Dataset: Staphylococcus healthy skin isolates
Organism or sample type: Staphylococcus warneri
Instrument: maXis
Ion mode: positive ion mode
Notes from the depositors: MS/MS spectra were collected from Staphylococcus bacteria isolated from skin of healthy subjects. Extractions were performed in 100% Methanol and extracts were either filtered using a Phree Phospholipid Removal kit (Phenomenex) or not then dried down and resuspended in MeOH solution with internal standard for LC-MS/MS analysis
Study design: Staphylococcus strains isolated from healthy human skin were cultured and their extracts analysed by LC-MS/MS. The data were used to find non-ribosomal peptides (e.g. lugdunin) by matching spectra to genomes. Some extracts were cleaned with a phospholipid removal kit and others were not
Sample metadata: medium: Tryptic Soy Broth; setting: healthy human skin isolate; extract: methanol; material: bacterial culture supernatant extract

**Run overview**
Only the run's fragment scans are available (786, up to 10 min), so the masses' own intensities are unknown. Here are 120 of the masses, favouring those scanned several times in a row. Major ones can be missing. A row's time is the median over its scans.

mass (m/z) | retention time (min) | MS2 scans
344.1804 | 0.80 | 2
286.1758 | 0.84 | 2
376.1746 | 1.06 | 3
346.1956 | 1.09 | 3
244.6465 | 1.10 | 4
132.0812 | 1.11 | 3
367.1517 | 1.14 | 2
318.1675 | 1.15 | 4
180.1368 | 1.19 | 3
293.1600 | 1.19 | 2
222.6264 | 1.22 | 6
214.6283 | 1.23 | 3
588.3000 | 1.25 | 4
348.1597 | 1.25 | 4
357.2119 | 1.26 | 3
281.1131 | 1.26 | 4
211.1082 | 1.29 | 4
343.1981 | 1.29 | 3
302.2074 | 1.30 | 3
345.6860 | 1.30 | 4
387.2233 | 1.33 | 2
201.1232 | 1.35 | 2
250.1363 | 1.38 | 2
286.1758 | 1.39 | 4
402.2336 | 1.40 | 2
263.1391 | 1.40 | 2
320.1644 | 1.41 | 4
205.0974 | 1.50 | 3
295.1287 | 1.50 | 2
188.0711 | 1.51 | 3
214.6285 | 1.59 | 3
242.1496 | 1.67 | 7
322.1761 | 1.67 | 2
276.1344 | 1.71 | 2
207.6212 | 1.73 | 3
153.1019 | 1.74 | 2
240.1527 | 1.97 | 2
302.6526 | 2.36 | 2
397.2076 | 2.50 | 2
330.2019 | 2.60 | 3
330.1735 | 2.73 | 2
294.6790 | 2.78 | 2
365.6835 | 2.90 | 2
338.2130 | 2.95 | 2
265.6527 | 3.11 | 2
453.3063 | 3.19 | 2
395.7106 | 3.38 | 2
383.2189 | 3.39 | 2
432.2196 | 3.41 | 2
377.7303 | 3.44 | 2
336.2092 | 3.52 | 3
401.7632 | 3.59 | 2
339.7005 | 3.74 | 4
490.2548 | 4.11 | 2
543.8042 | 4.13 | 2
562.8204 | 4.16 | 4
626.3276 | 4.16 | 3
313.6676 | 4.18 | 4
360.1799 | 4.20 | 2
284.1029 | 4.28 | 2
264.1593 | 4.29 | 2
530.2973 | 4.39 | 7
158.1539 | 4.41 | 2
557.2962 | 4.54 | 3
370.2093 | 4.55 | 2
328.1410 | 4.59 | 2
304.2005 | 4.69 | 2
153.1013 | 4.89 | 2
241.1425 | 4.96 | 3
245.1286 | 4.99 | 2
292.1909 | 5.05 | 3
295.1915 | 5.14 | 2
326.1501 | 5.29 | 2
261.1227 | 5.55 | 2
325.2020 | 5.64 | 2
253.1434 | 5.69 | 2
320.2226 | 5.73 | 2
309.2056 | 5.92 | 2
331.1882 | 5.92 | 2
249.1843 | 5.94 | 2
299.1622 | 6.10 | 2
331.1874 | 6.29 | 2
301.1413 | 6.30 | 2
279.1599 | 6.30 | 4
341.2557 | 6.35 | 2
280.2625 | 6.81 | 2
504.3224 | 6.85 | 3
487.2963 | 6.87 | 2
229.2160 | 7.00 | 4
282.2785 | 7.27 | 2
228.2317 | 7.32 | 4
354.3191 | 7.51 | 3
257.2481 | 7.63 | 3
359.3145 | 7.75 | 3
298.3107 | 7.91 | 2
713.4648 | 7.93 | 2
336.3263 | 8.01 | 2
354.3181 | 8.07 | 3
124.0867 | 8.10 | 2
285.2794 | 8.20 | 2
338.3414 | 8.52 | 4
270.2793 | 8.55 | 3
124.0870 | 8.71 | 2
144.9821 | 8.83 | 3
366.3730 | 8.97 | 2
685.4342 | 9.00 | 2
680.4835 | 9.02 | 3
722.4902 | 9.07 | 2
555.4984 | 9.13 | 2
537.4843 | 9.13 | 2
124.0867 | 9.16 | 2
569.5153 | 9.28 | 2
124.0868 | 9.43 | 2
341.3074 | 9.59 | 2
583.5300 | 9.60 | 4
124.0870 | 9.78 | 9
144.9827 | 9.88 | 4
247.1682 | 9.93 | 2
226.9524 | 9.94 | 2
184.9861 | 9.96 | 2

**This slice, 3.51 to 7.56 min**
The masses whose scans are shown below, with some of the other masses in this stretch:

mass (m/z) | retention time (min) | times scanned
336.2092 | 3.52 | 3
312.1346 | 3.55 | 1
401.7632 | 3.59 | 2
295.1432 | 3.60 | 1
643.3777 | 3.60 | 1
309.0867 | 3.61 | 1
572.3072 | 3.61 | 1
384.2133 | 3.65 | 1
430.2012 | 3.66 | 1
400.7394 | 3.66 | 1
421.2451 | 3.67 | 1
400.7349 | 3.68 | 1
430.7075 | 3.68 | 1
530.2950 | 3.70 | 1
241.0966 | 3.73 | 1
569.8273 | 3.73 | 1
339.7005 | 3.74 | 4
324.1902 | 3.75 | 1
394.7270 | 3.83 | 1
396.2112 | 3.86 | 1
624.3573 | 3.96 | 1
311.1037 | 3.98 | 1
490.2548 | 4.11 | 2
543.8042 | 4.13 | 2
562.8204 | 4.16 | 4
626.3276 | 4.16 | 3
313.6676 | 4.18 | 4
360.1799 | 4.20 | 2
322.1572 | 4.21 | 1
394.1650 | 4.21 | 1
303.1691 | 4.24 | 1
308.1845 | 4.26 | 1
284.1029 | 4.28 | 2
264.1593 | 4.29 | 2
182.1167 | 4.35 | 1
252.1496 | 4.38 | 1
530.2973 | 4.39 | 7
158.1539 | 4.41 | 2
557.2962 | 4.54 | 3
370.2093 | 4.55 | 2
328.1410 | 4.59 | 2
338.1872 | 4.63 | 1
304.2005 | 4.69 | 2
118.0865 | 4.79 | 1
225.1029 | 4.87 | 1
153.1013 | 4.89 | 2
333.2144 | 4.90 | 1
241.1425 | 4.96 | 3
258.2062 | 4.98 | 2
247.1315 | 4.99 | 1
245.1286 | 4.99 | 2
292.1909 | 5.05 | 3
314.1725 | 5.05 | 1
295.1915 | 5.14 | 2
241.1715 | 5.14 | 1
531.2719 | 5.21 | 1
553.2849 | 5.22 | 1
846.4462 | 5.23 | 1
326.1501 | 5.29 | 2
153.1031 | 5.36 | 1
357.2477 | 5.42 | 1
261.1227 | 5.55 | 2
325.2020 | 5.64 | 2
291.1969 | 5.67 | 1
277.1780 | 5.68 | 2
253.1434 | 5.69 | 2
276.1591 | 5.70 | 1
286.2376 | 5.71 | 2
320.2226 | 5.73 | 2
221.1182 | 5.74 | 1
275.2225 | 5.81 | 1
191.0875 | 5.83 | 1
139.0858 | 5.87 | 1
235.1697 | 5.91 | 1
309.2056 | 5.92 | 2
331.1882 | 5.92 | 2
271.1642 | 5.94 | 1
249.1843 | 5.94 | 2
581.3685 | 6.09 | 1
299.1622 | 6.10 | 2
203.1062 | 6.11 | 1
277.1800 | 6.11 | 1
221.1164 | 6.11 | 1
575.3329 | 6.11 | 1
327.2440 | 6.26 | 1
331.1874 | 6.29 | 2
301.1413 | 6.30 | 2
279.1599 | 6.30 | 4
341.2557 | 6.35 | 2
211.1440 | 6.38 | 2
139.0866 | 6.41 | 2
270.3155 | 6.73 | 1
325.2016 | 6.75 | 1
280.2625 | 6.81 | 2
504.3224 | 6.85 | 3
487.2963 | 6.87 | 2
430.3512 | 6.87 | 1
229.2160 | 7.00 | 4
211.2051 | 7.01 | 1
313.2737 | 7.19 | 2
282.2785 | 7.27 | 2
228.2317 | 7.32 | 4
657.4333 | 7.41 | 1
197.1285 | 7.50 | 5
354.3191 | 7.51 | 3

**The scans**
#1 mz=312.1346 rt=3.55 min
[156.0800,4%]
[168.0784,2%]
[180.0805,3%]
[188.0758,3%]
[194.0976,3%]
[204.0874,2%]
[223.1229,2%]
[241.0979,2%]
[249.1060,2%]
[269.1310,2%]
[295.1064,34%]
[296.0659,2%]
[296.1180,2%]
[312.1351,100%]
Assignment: Best ion formula, uncertain: C17H18N3O3+. A better scan would help confirm this. (p = 0.78).
Peak assignments:
  m/z 312.1351 C17H18N3O3+ (precursor)
  m/z 295.1064 C17H15N2O3+ (NH3 lost)
  m/z 269.1310 C16H17N2O2+ (HNCO lost)
  m/z 241.0979 C14H13N2O2+ (C3H5NO lost)
  m/z 223.1229 C15H15N2+ (C2H3NO3 lost)
  m/z 194.0976 C14H12N+ (C3H6N2O3 lost)
  m/z 180.0805 C13H10N+ (C4H8N2O3 lost)
  m/z 156.0800 C11H10N+ (C6H8N2O3 lost)

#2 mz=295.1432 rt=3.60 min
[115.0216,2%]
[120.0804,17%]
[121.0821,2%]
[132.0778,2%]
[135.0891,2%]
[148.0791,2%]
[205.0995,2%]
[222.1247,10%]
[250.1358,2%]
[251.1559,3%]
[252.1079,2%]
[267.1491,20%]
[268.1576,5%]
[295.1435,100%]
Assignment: Ion C18H19N2O2+, likely [M+H]+ of C18H18N2O2; structure open. A better scan would help confirm this. (p = 0.76).
Peak assignments:
  m/z 295.1435 C18H19N2O2+ (precursor)
  m/z 267.1491 C17H19N2O+ (CO lost)
  m/z 251.1559 C17H19N2+ (CO2 lost)
  m/z 205.0995 C16H13+ (C2H6N2O2 lost)
  m/z 120.0804 C8H10N+ (C10H9NO2 lost)

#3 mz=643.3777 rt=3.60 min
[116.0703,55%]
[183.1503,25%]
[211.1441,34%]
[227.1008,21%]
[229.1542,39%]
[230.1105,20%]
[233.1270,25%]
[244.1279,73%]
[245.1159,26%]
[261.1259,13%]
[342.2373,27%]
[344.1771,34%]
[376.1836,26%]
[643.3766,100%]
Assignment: Ion C33H51N6O7+, likely [M+H]+ of C33H50N6O7; structure open. (p = 0.89). Likely class: Polypeptides. A better scan would help confirm this.
Possible structures for C33H50N6O7 [M+H]+ (probability):
  CCC(C)C(NC(=O)C1CCCN1C(=O)C(Cc1ccccc1)NC(=O)C1CCCN1C(=O)CN)C(=O)NC(CC(C)C)C(=O)O: 0.16
  CCC(C)C(NC(=O)C(NC(=O)C1CCCN1C(=O)C(Cc1ccccc1)NC(=O)C1CCCN1C(=O)CN)C(C)CC)C(=O)O: 0.11
  not listed: 0.73
Peak assignments:
  m/z 643.3766 C33H51N6O7+ (precursor)
  m/z 244.1279 C10H18N3O4+
  m/z 233.1270 C13H17N2O2+
  m/z 229.1542 C11H21N2O3+
  m/z 211.1441 C11H19N2O2+
  m/z 183.1503 C10H19N2O+
  m/z 116.0703 C5H10NO2+

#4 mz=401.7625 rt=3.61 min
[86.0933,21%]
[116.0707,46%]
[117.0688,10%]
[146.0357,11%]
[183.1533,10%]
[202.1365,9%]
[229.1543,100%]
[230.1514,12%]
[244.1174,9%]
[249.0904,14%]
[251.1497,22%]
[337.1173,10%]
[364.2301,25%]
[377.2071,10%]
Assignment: Fragments with one fitting formula: 116.0707 C5H10NO2+.

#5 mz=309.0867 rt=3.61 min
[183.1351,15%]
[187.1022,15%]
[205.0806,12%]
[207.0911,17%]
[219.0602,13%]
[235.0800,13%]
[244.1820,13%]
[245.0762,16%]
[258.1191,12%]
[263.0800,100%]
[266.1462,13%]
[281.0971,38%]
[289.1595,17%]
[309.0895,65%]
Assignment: Best ion formula, uncertain: C17H13N2O4+.

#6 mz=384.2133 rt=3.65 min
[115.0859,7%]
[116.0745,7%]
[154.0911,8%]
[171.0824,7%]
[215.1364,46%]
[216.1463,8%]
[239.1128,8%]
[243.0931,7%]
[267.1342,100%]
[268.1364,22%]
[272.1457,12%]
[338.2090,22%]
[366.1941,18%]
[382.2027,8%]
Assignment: Ion C18H30N3O6+, likely [M+H]+ of C18H29N3O6; structure open. A better scan would help confirm this. (p = 0.87).
Peak assignments:
  m/z 338.2090 C17H28N3O4+ (CH2O2 lost)
  m/z 272.1457 C13H22NO5+ (C5H8N2O lost)
  m/z 267.1342 C13H19N2O4+ (C5H11NO2 lost)
  m/z 215.1364 C10H19N2O3+ (C8H11NO3 lost)
  m/z 115.0859 C5H11N2O+

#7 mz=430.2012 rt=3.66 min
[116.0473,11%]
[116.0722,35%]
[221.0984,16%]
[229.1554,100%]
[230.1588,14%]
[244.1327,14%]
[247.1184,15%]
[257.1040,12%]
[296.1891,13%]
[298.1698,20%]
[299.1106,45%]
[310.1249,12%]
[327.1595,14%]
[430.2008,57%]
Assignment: Fragments with one fitting formula: 116.0722 C5H10NO2+.

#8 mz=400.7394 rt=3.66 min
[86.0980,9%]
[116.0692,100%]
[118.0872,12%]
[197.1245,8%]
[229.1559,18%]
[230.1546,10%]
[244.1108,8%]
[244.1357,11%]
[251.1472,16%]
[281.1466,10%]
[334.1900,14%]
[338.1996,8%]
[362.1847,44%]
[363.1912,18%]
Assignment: Fragments with one fitting formula: 118.0872 C5H12NO2+, 116.0692 C5H10NO2+, 86.0980 C5H12N+.

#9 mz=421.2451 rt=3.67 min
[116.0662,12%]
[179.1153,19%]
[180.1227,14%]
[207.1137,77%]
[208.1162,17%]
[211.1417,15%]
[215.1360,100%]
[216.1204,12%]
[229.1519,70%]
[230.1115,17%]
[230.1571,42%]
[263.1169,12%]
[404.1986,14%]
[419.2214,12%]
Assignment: Ion C21H33N4O5+, likely [M+H]+ of C21H32N4O5; structure open. A better scan would help confirm this. (p = 0.72).
Peak assignments:
  m/z 230.1115 C9H16N3O4+ (C12H17NO lost)
  m/z 229.1519 C11H21N2O3+ (C10H12N2O2 lost)
  m/z 207.1137 C11H15N2O2+
  m/z 180.1227 C7H18NO4+

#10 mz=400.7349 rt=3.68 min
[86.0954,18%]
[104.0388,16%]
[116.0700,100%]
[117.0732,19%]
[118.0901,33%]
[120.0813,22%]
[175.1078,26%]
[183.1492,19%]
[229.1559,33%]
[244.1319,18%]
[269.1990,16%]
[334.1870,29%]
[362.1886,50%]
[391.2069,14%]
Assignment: Fragments with one fitting formula: 116.0700 C5H10NO2+, 86.0954 C5H12N+.

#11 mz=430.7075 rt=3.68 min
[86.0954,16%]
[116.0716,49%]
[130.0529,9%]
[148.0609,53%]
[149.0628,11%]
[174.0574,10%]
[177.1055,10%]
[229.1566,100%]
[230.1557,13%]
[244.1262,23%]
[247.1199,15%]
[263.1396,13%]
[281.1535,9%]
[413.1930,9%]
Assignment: Fragments with one fitting formula: 116.0716 C5H10NO2+, 86.0954 C5H12N+.

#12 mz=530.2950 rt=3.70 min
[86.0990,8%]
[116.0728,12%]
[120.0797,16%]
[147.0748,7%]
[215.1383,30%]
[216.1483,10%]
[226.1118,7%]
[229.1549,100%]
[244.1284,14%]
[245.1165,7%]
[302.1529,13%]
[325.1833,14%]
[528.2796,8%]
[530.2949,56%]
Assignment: Fragments with one fitting formula: 147.0748 C5H11N2O3+. Ranked ion formulas (unconfirmed): C27H40N5O6+, score 0.12.

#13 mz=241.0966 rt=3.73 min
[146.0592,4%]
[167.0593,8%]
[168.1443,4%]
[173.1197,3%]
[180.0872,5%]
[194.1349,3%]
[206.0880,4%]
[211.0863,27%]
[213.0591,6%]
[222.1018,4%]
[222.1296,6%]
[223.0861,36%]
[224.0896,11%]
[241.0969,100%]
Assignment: Ion C14H13N2O2+, likely [M+H]+ of C14H12N2O2; structure open. A better scan would help confirm this. (p = 0.81).
Possible structures for C14H12N2O2 [M+H]+ (probability):
  CCOC(=O)c1cc2c(cn1)[nH]c1ccccc12: 0.31
  1-Ethoxycarbonyl-beta-carboline, CCOC(=O)c1nccc2c1[nH]c1ccccc12: 0.06
  not listed: 0.63
Peak assignments:
  m/z 241.0969 C14H13N2O2+ (precursor)
  m/z 223.0861 C14H11N2O+ (H2O lost)
  m/z 211.0863 C13H11N2O+ (CH2O lost)
  m/z 167.0593 C11H7N2+ (C3H6O2 lost)
  m/z 146.0592 C9H8NO+ (C5H5NO lost)

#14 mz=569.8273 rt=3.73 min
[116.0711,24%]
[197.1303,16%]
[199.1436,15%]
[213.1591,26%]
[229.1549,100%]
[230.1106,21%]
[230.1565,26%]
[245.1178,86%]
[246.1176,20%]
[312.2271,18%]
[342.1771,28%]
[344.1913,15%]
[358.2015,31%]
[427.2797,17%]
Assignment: Fragments with one fitting formula: 116.0711 C5H10NO2+.

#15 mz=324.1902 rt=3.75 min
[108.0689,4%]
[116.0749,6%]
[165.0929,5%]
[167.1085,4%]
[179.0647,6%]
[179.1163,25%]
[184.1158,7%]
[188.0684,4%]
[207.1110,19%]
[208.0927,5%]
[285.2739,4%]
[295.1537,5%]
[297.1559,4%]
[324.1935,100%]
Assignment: Best ion formula, uncertain: C16H26N3O4+. A better scan would help confirm this. (p = 0.72).
Peak assignments:
  m/z 324.1935 C16H26N3O4+ (precursor)
  m/z 207.1110 C11H15N2O2+ (C5H11NO2 lost)
  m/z 188.0684 C6H10N3O4+ (C10H16 lost)
  m/z 179.1163 C10H15N2O+ (C6H11NO3 lost)

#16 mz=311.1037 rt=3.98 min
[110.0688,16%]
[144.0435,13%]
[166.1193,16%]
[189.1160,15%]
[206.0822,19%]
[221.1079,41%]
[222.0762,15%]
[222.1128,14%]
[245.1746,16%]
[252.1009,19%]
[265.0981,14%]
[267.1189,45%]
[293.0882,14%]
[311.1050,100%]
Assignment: Neutral losses: CH2O2 to 265.0981.

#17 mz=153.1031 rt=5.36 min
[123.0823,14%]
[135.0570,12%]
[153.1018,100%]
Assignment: Best ion formula, uncertain: C8H13N2O+. A better scan would help confirm this.

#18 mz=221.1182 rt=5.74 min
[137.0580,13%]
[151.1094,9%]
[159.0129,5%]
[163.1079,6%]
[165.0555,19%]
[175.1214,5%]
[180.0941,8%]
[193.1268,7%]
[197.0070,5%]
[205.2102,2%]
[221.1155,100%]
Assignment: Ion formula C13H17O3+; adduct and structure open. A better scan would help confirm this.

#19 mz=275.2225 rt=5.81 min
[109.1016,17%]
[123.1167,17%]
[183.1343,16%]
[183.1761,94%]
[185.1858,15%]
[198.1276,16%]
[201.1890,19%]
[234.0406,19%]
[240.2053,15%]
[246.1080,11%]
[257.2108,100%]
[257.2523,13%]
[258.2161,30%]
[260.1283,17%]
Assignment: Probably MG 12:0, C15H30O4, as [M+H]+. (p = 0.87).
Peak assignments:
  m/z 257.2108 C15H29O3+ (H2O lost)
  m/z 183.1761 C12H23O+ (C3H8O3 lost)
  m/z 123.1167 C9H15+
  m/z 109.1016 C8H13+

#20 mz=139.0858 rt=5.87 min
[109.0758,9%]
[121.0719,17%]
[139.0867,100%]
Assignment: Ion formula C7H11N2O+; adduct and structure open. A better scan would help confirm this.

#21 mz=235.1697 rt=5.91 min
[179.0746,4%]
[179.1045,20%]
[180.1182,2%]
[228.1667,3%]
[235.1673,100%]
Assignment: Likely 3,5-Ditert-butyl-4-hydroxybenzaldehyde, CC(C)(C)c1cc(C=O)cc(C(C)(C)C)c1O (C15H22O2, [M+H]+). A better scan would help confirm this. (p = 0.85).
Possible structures for C15H22O2 [M+H]+ (probability):
  3,5-Ditert-butyl-4-hydroxybenzaldehyde, CC(C)(C)c1cc(C=O)cc(C(C)(C)C)c1O: 0.85
  3,5-Di-tert-butylsalicylaldehyde, CC(C)(C)c1cc(C=O)c(O)c(C(C)(C)C)c1: 0.04
  not listed: 0.11
Peak assignments:
  m/z 235.1673 C15H23O2+ (precursor)
  m/z 179.1045 C11H15O2+ (C4H8 lost)

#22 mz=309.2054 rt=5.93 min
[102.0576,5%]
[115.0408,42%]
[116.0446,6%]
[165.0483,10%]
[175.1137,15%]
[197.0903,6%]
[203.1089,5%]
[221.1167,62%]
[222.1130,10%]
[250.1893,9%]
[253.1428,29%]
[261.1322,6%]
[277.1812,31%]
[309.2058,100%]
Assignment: Best ion formula, uncertain: C18H29O4+. (p = 0.59).
Possible structures for C18H28O4 [M+H]+ (probability):
  COC(=O)CCCC(C)(C)c1cc(O)c(C(C)(C)C)cc1O: 0.15
  pentyl 5-(2,5-dihydroxyphenyl)-5-methylhexanoate, CCCCCOC(=O)CCCC(C)(C)c1cc(O)ccc1O: 0.03
  not listed: 0.82
Peak assignments:
  m/z 309.2058 C18H29O4+ (precursor)
  m/z 277.1812 C17H25O3+ (CH4O lost)
  m/z 253.1428 C14H21O4+ (C4H8 lost)
  m/z 221.1167 C13H17O3+ (C5H12O lost)

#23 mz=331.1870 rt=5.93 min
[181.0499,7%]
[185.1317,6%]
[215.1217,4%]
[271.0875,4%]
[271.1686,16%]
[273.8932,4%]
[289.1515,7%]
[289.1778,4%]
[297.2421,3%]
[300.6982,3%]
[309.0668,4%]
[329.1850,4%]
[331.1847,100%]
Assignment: Ion C18H28NaO4+, likely [M+Na]+ of C18H28O4; structure open. This ion alone may not settle the call. (p = 0.88).
Peak assignments:
  m/z 331.1847 C18H28NaO4+ (precursor)
  m/z 289.1778 C16H26NaO3+ (C2H2O lost)
  m/z 181.0499 C9H9O4+ (C9H19Na lost)

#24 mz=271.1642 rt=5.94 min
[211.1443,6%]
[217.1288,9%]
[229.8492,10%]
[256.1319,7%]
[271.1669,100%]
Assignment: Best ion formula, uncertain: C16H24NaO2+. This ion alone may not settle the call.

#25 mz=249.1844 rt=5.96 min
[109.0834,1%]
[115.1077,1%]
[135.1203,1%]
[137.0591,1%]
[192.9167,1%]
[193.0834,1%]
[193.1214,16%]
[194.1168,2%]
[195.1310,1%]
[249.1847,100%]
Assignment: Ion C16H25O2+, likely [M+H]+ of C16H24O2; structure open. A better scan would help confirm this. (p = 0.78).
Peak assignments:
  m/z 249.1847 C16H25O2+ (precursor)
  m/z 193.1214 C12H17O2+ (C4H8 lost)
  m/z 137.0591 C8H9O2+ (C8H16 lost)

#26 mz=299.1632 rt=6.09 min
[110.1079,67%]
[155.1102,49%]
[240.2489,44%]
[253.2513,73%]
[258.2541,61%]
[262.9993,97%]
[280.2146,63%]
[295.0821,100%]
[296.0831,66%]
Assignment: Best ion formula, uncertain: C17H24NaO3+. This ion alone may not settle the call.

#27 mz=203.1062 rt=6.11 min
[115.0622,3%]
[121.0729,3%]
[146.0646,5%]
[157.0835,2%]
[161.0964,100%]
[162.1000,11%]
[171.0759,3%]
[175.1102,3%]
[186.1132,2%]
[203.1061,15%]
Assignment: [M+H]+ of C13H14O2; a weak lead is CC(=O)c1ccc2c(c1)C=CC(C)(C)O2 or something close to it. A better scan would help confirm this. (p = 0.57).
Possible structures for C13H14O2 [M+H]+ (probability):
  CC(=O)c1ccc2c(c1)C=CC(C)(C)O2: 0.40
  octadecanoyl-[ACP], C=C(C)C1Cc2cc(C(C)=O)ccc2O1: 0.08
  not listed: 0.52
Peak assignments:
  m/z 203.1061 C13H15O2+ (precursor)
  m/z 161.0964 C11H13O+ (C2H2O lost)

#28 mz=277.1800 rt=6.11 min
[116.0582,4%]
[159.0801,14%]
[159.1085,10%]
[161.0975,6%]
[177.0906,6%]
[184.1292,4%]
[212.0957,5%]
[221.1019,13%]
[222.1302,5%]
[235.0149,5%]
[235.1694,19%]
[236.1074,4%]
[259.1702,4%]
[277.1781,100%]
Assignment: Best ion formula, uncertain: C17H25O3+.

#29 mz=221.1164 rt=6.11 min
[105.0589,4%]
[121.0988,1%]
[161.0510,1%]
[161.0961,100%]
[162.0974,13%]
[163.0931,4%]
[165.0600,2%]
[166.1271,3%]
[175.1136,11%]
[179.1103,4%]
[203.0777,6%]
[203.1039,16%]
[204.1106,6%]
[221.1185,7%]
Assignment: Best ion formula, uncertain: C13H17O3+. A better scan would help confirm this. (p = 0.84).
Peak assignments:
  m/z 221.1185 C13H17O3+ (precursor)
  m/z 203.1039 C13H15O2+ (H2O lost)
  m/z 161.0961 C11H13O+ (C2H4O2 lost)

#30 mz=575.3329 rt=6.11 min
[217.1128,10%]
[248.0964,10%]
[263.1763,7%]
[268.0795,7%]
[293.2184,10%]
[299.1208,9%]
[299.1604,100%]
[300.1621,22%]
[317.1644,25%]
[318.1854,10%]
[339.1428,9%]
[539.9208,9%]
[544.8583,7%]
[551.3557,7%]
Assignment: Best ion formula, uncertain: C34H48NaO6+. This ion alone may not settle the call. (p = 0.54)

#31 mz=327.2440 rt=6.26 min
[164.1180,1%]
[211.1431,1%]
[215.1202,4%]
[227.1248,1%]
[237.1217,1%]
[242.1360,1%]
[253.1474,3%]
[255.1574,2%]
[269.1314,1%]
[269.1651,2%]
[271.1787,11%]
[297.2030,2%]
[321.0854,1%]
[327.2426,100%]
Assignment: Ion C21H31N2O+, likely [M+H]+ of C21H30N2O; structure open. A better scan would help confirm this. (p = 0.79).
Peak assignments:
  m/z 327.2426 C21H31N2O+ (precursor)
  m/z 271.1787 C17H23N2O+ (C4H8 lost)
  m/z 269.1651 C17H21N2O+ (C4H10 lost)

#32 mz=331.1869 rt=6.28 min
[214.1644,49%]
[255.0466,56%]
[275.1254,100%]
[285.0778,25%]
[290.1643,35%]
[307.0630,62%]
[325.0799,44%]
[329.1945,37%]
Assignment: Best ion formula, uncertain: C20H27O4+. A better scan would help confirm this.

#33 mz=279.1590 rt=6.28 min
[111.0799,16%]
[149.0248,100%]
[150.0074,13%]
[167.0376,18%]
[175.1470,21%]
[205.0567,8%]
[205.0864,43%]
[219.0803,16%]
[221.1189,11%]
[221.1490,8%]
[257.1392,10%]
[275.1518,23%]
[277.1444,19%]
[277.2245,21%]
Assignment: [M+H]+ of C16H22O4; a weak lead is Dibutyl phthalate, CCCCOC(=O)c1ccccc1C(=O)OCCCC or something close to it. (p = 0.60). Likely class: Benzene and substituted derivatives.
Possible structures for C16H22O4 [M+H]+ (probability):
  Dibutyl phthalate, CCCCOC(=O)c1ccccc1C(=O)OCCCC: 0.29
  Diisobutyl phthalate, CC(C)COC(=O)c1ccccc1C(=O)OCC(C)C: 0.04
  not listed: 0.67
Peak assignments:
  m/z 221.1189 C13H17O3+ (C3H6O lost)
  m/z 205.0864 C12H13O3+ (C4H10O lost)
  m/z 175.1470 C13H19+ (C3H4O4 lost)
  m/z 149.0248 C8H5O3+ (C8H18O lost)
  m/z 111.0799 C7H11O+ (C9H12O3 lost)

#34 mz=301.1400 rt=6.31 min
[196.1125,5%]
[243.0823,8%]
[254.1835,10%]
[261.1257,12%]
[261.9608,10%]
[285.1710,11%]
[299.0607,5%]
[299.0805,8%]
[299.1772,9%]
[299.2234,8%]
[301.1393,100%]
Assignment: Appears at about the same time as scan 33, and the two masses fit one molecule, C16H22O4, as [M+H]+ there and [M+Na]+ here. So this ion is probably C16H22NaO4+.

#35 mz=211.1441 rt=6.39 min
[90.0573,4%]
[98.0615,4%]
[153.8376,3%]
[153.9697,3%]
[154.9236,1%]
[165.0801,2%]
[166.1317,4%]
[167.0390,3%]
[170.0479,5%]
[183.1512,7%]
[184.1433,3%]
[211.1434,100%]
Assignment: Ion formula C11H19N2O2+; adduct and structure open. A better scan would help confirm this.

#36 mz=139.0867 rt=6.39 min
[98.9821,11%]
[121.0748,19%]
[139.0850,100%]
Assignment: Ion C7H11N2O+, likely [M+H]+ of C7H10N2O; structure open. A better scan would help confirm this. (p = 0.84).
Possible structures for C7H10N2O [M+H]+ (probability):
  2-(4,5-dihydroimidazol-1-yl)but-3-enal, C=CC(C=O)N1C=NCC1: 0.13
  CCc1cncc(CO)n1 (in silico): 0.08
  3-(2-methyl-1H-imidazol-5-yl)prop-2-en-1-ol, Cc1ncc(C=CCO)[nH]1: 0.04
  not listed: 0.75
Peak assignments:
  m/z 139.0850 C7H11N2O+ (precursor)
  m/z 121.0748 C7H9N2+ (H2O lost)

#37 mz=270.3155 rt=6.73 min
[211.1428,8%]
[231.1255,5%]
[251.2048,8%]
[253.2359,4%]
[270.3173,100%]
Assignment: Best ion formula, uncertain: C18H40N+.

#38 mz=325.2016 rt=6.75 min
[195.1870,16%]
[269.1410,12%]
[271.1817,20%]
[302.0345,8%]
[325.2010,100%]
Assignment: Best ion formula, uncertain: C16H30NaO5+. This ion alone may not settle the call.

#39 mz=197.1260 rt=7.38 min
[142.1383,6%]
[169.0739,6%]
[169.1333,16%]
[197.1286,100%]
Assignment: Ion C10H17N2O2+, likely [M+H]+ of C10H16N2O2; structure open. A better scan would help confirm this. (p = 0.77).
Peak assignments:
  m/z 197.1286 C10H17N2O2+ (precursor)
  m/z 169.1333 C9H17N2O+ (CO lost)

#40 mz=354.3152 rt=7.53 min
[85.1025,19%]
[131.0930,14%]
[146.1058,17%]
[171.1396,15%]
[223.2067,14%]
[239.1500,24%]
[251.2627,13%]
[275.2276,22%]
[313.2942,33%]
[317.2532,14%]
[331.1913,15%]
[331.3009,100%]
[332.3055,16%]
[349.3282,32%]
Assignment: Fragments with one fitting formula: 171.1396 C10H19O2+, 85.1025 C6H13+.

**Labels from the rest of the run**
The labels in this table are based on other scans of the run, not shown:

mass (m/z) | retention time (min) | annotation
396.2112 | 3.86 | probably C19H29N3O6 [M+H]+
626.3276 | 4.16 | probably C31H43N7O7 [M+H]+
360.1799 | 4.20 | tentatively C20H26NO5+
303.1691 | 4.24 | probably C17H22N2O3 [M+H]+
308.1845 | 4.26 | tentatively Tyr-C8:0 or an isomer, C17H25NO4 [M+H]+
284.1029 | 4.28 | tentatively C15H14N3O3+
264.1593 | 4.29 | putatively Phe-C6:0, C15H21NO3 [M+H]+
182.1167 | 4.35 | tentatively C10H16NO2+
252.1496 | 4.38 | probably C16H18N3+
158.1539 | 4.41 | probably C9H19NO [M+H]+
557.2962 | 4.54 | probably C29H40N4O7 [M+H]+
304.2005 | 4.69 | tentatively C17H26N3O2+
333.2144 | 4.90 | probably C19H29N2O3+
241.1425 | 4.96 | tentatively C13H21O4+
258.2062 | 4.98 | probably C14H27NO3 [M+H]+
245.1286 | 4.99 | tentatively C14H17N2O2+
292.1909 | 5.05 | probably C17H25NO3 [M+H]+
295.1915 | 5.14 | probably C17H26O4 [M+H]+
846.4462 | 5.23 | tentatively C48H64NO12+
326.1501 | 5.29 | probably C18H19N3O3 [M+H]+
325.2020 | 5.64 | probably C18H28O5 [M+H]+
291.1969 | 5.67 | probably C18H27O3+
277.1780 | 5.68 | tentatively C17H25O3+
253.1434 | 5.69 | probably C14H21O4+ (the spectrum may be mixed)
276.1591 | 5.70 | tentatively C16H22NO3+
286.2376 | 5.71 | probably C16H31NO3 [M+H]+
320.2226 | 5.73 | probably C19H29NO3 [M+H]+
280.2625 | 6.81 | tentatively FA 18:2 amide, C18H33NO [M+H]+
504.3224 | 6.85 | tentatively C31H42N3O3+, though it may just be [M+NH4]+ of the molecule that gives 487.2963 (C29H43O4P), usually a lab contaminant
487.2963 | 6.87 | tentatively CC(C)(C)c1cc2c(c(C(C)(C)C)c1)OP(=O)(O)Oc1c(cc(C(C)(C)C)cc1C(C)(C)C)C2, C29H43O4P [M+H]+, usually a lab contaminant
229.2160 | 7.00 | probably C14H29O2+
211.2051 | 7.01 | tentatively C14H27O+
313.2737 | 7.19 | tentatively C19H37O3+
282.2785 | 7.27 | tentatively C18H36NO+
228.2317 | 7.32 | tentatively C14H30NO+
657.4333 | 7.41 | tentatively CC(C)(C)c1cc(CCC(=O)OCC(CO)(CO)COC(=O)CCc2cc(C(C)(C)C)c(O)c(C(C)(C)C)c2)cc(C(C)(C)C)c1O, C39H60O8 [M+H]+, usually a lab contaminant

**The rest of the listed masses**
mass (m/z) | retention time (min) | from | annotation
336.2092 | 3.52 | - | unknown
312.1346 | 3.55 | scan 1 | tentatively C17H18N3O3+
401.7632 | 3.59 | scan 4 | unknown
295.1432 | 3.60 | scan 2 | probably C18H18N2O2 [M+H]+
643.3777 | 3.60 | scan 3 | probably C33H50N6O7 [M+H]+
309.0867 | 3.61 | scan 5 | tentatively C17H13N2O4+
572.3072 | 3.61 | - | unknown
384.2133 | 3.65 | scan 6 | probably C18H29N3O6 [M+H]+
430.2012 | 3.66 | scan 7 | unknown
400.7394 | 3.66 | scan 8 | unknown
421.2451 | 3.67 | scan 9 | probably C21H32N4O5 [M+H]+
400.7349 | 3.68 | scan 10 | unknown
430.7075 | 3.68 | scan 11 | unknown
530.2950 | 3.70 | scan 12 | unknown
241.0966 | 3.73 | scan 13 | probably C14H12N2O2 [M+H]+
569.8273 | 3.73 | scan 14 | unknown
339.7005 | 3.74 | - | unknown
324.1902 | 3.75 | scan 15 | tentatively C16H26N3O4+
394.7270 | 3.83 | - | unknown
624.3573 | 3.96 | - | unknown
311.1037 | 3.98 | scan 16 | unknown
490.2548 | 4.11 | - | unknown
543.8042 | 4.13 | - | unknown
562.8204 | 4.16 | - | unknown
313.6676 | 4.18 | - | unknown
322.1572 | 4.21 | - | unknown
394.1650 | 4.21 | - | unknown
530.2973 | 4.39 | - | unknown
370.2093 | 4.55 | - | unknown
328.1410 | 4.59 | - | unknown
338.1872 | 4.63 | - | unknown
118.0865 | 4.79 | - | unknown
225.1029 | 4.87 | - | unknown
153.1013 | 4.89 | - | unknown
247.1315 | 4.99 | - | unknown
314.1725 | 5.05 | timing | probably [M+Na]+ of the molecule that gives 292.1909 (C17H25NO3)
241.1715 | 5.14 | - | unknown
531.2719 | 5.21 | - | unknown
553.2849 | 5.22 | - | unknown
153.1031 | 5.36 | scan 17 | tentatively C8H13N2O+
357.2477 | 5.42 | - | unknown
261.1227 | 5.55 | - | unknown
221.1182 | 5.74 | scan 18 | probably C13H17O3+
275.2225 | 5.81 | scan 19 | likely MG 12:0, C15H30O4 [M+H]+
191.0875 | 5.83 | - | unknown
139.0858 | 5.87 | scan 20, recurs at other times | probably C7H11N2O+ (perhaps background, or a peak's tail)
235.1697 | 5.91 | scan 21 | likely 3,5-Ditert-butyl-4-hydroxybenzaldehyde, C15H22O2 [M+H]+, usually a lab contaminant
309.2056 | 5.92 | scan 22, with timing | probably [M+H]+ of the molecule that gives 331.1882 (C18H28O4)
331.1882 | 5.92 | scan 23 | probably C18H28O4 [M+Na]+
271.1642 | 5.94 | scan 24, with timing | probably [M+Na]+ of the molecule that gives 249.1843 (C16H24O2)
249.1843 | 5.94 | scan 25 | probably C16H24O2 [M+H]+
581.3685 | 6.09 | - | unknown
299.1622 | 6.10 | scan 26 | tentatively C17H24NaO3+
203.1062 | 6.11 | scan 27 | tentatively CC(=O)c1ccc2c(c1)C=CC(C)(C)O2 or an isomer, C13H14O2 [M+H]+
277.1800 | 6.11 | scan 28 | tentatively C17H25O3+
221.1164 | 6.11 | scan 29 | tentatively C13H17O3+
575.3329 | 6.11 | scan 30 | tentatively C34H48NaO6+
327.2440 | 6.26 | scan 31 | probably C21H30N2O [M+H]+
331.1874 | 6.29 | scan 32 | tentatively C20H27O4+
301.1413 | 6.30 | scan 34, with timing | probably [M+Na]+ of the molecule that gives 279.1599 (tentatively Dibutyl phthalate or an isomer), usually a lab contaminant
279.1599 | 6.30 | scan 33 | tentatively Dibutyl phthalate or an isomer, C16H22O4 [M+H]+, usually a lab contaminant
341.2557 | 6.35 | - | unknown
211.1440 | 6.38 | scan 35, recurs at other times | probably C11H19N2O2+ (perhaps background, or a peak's tail)
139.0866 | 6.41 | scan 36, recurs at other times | probably C7H10N2O [M+H]+ (perhaps background, or a peak's tail)
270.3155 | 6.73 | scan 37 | tentatively C18H40N+
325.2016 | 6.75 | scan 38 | tentatively C16H30NaO5+
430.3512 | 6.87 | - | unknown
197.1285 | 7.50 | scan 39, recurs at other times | probably C10H16N2O2 [M+H]+ (perhaps background, or a peak's tail)
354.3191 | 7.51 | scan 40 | unknown

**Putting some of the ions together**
- At 5.05 min, 2 masses probably come from one molecule, C17H25NO3: 292.1909 [M+H]+ and 314.1725 [M+Na]+.
- At 5.92 min, 2 masses probably come from one molecule, C18H28O4: 331.1882 [M+Na]+ and 309.2056 [M+H]+.
- At 5.94 min, 2 masses probably come from one molecule, C16H24O2: 249.1843 [M+H]+ and 271.1642 [M+Na]+.
- At 6.30 min, 2 masses probably come from one molecule, tentatively Dibutyl phthalate or an isomer (C16H22O4), usually a lab contaminant: 279.1599 [M+H]+ and 301.1413 [M+Na]+.